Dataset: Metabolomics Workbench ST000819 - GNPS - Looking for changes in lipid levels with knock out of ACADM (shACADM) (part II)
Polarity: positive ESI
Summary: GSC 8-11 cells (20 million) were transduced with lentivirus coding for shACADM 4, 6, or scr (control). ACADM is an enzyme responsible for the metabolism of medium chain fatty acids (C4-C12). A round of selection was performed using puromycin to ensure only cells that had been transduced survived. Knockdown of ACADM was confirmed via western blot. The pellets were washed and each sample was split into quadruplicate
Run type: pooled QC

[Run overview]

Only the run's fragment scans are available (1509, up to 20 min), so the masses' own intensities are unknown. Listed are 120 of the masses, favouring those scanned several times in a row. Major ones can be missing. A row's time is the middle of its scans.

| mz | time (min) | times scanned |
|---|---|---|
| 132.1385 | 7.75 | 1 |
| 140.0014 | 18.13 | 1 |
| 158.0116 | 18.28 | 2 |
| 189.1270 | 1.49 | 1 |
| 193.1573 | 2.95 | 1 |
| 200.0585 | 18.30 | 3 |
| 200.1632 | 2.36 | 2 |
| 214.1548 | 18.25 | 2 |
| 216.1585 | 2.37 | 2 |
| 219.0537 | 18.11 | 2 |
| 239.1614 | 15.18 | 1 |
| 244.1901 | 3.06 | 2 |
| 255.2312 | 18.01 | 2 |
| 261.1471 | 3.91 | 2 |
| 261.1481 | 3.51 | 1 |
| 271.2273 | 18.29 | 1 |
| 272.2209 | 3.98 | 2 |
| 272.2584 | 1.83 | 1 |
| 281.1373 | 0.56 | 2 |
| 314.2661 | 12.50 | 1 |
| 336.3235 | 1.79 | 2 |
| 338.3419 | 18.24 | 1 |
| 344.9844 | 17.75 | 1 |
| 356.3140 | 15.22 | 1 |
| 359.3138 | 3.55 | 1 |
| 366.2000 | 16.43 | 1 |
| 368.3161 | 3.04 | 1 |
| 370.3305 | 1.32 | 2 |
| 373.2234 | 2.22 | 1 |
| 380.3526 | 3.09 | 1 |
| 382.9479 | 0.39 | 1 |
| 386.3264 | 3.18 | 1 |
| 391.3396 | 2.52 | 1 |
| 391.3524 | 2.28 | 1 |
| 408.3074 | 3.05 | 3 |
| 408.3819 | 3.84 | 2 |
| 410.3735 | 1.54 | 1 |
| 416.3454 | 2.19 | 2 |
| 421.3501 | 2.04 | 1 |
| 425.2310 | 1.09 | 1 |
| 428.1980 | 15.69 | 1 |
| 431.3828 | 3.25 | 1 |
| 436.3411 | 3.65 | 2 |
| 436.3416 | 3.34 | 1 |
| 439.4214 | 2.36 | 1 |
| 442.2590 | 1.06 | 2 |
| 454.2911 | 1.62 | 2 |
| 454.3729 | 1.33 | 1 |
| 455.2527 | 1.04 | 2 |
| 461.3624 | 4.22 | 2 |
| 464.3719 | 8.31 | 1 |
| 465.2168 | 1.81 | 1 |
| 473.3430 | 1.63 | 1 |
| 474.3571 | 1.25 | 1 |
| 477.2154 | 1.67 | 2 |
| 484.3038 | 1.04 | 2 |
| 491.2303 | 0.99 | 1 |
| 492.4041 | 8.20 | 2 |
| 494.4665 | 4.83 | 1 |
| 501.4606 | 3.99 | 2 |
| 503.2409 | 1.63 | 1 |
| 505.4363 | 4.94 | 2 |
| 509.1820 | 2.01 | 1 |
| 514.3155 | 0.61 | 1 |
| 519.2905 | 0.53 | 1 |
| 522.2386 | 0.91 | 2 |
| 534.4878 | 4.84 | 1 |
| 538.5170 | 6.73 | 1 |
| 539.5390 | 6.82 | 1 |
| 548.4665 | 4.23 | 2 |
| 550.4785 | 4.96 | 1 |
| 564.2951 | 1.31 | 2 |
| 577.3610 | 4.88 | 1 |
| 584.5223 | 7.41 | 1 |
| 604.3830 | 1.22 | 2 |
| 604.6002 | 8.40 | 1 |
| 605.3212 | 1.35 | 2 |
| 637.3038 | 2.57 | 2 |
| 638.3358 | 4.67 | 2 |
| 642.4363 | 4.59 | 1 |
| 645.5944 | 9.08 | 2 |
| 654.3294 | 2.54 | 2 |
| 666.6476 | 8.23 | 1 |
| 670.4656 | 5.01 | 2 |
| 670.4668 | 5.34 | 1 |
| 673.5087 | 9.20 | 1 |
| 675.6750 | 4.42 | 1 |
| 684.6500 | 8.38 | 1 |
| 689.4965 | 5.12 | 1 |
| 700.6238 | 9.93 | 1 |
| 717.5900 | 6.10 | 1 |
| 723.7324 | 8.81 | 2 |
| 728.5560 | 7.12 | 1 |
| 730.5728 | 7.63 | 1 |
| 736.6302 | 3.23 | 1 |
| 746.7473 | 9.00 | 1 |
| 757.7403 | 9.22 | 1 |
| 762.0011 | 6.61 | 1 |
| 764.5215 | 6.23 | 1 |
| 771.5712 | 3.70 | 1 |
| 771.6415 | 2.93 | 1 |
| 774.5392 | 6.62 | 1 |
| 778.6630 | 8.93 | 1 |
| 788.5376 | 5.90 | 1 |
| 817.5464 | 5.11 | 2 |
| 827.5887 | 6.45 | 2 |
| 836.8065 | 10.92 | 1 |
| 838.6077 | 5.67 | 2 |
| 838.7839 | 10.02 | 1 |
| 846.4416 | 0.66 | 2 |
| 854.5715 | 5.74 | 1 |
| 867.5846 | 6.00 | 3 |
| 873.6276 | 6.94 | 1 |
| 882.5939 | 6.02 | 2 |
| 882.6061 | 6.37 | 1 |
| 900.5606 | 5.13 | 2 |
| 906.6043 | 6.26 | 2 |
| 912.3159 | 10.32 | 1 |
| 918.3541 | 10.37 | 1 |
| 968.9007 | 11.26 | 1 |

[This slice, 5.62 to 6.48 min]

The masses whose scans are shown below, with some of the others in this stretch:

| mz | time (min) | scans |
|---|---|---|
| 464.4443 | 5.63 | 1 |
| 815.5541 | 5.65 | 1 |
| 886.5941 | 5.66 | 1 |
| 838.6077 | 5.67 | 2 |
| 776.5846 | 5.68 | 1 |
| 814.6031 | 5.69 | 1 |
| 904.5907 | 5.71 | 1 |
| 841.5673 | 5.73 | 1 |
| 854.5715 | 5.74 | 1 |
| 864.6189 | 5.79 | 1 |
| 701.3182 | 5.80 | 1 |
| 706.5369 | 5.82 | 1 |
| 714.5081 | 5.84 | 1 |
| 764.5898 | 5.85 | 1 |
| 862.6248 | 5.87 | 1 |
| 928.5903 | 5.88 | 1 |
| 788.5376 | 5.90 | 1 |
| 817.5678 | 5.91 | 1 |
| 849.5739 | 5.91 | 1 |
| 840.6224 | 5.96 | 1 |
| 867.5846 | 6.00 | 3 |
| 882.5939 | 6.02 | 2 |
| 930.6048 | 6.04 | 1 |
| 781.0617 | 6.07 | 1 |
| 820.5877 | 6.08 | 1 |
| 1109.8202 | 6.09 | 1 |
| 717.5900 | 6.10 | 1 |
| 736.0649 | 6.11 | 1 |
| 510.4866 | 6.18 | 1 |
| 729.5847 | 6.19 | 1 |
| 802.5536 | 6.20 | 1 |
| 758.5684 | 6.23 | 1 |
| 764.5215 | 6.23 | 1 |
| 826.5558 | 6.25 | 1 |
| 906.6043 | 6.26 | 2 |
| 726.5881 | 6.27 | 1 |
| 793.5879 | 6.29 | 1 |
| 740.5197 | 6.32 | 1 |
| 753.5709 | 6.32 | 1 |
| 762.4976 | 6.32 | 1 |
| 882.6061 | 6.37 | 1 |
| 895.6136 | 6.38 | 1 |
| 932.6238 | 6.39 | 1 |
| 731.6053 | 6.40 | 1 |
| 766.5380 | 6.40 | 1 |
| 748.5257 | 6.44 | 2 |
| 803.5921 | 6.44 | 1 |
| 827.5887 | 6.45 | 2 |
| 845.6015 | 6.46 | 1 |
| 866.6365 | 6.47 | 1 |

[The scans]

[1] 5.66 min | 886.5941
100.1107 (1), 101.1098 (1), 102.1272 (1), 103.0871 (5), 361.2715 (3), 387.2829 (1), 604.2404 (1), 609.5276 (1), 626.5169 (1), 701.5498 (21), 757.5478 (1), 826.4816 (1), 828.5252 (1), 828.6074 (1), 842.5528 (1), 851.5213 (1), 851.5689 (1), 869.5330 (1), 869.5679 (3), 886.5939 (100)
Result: Losses from the precursor: NH3 to 869.5679. Low-mass fragments fit 103.0871 C4H11N2O+.

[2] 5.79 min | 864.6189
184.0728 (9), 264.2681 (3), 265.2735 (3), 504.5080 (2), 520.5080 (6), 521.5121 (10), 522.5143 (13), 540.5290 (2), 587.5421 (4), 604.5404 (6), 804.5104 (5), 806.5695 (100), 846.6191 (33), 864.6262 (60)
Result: Tentative composition C46H88NO13+. The selected precursor is its M+2 isotope peak.

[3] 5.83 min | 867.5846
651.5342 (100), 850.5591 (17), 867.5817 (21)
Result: The ion is C46H84NaO13+. Another ion of the same compound would help confirm this.

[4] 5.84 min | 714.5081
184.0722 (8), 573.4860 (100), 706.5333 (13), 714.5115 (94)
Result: Tentative composition C39H73NO8P+. Class: Glycerophospholipids.
Peak assignments:
184.0722 = C5H15NO4P+
573.4860 = C37H65O4+
714.5115 = precursor

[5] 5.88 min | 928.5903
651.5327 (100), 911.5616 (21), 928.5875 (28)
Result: Tentatively the lipid PI 40:6 (C49H83O13P, [M+NH4]+).
Peak assignments:
911.5616 = C49H84O13P+ loss of NH3
928.5875 = precursor

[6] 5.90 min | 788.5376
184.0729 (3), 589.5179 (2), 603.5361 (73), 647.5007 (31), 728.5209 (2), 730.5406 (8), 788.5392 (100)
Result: Ion C42H79NO10P+, likely [M+H]+ of C42H78NO10P; structure open. This scan alone may not settle the call.
Peak assignments:
184.0729 = C5H15NO4P+
603.5361 = C39H71O4+
647.5007 = C36H72O7P+
788.5392 = precursor

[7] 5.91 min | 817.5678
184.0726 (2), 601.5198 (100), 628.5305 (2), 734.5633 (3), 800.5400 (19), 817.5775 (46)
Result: Tentative composition C46H83NaO8P+. Another ion of the same compound would help confirm this.

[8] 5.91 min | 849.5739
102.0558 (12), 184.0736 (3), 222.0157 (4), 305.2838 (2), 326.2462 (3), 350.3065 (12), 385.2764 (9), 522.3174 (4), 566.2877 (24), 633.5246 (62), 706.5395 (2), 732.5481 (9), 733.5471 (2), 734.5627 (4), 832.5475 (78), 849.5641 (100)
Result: Losses from the precursor: NH3 to 832.5475. Low-mass fragments fit 102.0558 C4H8NO2+.

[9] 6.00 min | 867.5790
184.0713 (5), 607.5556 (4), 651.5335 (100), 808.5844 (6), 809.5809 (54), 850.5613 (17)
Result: Tentative composition C46H84NaO13+. Another ion of the same compound would help confirm this.

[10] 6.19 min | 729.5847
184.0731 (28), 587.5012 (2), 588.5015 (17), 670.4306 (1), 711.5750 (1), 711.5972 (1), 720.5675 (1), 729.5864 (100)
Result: Tentatively the lipid SM 36:2;O2 (C41H81N2O6P, [M+H]+).
Peak assignments:
184.0731 = C5H15NO4P+
711.5750 = C41H80N2O5P+ loss of H2O
729.5864 = precursor

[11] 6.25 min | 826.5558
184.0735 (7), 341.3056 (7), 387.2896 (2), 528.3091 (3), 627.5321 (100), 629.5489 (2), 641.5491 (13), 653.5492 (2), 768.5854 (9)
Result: Tentative composition C45H81NO10P+.
Peak assignments:
184.0735 = C5H15NO4P+
341.3056 = C21H41O3+
627.5321 = C41H71O4+
641.5491 = C42H73O4+

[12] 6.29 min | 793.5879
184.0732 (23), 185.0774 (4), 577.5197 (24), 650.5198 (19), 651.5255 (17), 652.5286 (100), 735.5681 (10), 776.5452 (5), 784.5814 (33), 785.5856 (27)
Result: Tentative composition C46H83NO7P+. The selected precursor is its M+1 isotope peak.

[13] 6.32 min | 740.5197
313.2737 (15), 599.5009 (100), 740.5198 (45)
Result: phosphatidylethanolamine; PE 36:4; C41H74NO8P; [M+H]+. Only the total of carbons and double bonds is known.
Peak assignments:
313.2737 = C19H37O3+
599.5009 = C39H67O4+
740.5198 = precursor

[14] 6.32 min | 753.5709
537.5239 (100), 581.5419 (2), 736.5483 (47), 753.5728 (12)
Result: Tentative formulas, best first: C41H77N4O8+, score 0.34; C46H77N2O6+, score 0.09; C39H78N4NaO8+, score 0.08. Losses from the precursor: NH3 to 736.5483.

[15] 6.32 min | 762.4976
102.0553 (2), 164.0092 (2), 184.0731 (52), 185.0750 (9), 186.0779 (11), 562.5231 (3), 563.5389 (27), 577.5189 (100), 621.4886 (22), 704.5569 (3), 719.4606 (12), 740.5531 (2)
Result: Comes out with scan 13, and together they fit one molecule, C41H74NO8P, as [M+H]+ there and [M+Na]+ here. Probably PE 36:4, C41H74NO8P, as [M+Na]+. Another ion of the same compound would help confirm this.
Peak assignments:
719.4606 = C39H69NaO8P+ loss of C2H5N

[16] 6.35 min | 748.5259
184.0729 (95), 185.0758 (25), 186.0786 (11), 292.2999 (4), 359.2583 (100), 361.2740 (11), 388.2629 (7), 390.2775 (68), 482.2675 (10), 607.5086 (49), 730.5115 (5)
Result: The ion is C43H75NO7P+. Class: Glycerophospholipids.
Peak assignments:
184.0729 = C5H15NO4P+
359.2583 = C23H35O3+
361.2740 = C23H37O3+
482.2675 = C25H41NO6P+
607.5086 = C41H67O3+
730.5115 = C43H73NO6P+ loss of H2O

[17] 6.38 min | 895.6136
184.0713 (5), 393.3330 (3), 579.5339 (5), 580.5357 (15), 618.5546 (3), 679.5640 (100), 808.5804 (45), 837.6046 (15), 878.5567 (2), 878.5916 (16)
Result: Tentative composition C48H88NaO13+. Another ion of the same compound would help confirm this.

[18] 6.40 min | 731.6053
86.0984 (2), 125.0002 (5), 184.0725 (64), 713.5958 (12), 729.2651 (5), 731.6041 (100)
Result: Lipid: SM 36:1;O2 (C41H83N2O6P, [M+H]+). Sum composition; the individual chains are not resolved.
Peak assignments:
125.0002 = C2H6O4P+
184.0725 = C5H15NO4P+
713.5958 = C41H82N2O5P+ loss of H2O
731.6041 = precursor

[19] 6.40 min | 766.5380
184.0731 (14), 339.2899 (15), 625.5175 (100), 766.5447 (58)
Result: The ion is best explained as C43H77NO8P+.
Peak assignments:
184.0731 = C5H15NO4P+
339.2899 = C21H39O3+
625.5175 = C41H69O4+
766.5447 = precursor

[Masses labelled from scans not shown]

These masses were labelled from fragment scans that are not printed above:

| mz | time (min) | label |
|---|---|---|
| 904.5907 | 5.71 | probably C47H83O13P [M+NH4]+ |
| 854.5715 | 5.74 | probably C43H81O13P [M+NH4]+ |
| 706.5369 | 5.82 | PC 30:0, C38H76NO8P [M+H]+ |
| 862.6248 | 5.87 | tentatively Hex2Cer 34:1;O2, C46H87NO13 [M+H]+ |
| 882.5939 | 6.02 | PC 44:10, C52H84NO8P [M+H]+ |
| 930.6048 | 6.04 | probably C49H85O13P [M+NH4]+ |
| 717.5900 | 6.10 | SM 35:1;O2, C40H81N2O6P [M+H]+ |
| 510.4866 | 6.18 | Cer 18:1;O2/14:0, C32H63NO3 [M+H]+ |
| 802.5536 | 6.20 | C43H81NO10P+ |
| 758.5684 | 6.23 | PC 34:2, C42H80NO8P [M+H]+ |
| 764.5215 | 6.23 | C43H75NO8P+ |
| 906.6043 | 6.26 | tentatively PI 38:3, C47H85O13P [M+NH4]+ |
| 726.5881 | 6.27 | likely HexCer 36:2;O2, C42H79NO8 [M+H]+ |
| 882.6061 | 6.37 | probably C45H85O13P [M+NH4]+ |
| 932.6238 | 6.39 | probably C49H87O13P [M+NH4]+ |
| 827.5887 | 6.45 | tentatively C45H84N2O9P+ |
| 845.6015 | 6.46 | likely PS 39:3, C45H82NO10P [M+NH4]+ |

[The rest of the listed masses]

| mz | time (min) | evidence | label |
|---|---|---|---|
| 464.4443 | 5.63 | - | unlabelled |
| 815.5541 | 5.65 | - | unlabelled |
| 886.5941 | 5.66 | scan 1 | unlabelled |
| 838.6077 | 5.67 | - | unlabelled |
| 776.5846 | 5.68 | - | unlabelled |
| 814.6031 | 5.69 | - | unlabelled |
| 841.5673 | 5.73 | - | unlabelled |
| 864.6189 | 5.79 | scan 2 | perhaps an isotope peak of C46H88NO13+ |
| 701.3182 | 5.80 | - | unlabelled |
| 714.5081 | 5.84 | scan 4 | tentatively C39H73NO8P+ |
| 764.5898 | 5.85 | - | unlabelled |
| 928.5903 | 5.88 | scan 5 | tentatively PI 40:6, C49H83O13P [M+NH4]+ |
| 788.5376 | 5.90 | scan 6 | probably C42H78NO10P [M+H]+ |
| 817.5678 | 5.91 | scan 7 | tentatively C46H83NaO8P+ |
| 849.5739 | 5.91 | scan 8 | unlabelled |
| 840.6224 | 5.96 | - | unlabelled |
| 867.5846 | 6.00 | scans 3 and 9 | probably C46H84NaO13+ |
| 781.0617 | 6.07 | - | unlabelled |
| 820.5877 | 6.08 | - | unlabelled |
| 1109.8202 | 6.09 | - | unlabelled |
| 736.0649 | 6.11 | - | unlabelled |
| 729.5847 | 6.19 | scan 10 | tentatively SM 36:2;O2, C41H81N2O6P [M+H]+ |
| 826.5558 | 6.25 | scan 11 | tentatively C45H81NO10P+ |
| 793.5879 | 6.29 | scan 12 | perhaps an isotope peak of C46H83NO7P+ |
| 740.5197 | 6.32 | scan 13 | PE 36:4, C41H74NO8P [M+H]+ |
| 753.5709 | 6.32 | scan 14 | unlabelled |
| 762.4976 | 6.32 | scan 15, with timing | probably [M+Na]+ of the molecule that gives 740.5197 (PE 36:4) |
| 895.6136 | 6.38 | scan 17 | tentatively C48H88NaO13+ |
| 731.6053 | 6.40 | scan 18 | SM 36:1;O2, C41H83N2O6P [M+H]+ |
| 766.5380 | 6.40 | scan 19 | C43H77NO8P+ |
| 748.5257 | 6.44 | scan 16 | C43H75NO7P+ |
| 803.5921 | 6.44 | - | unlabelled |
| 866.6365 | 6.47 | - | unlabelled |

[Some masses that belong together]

- At 6.32 min, 2 masses probably come from one molecule, PE 36:4 (C41H74NO8P): 740.5197 [M+H]+ and 762.4976 [M+Na]+.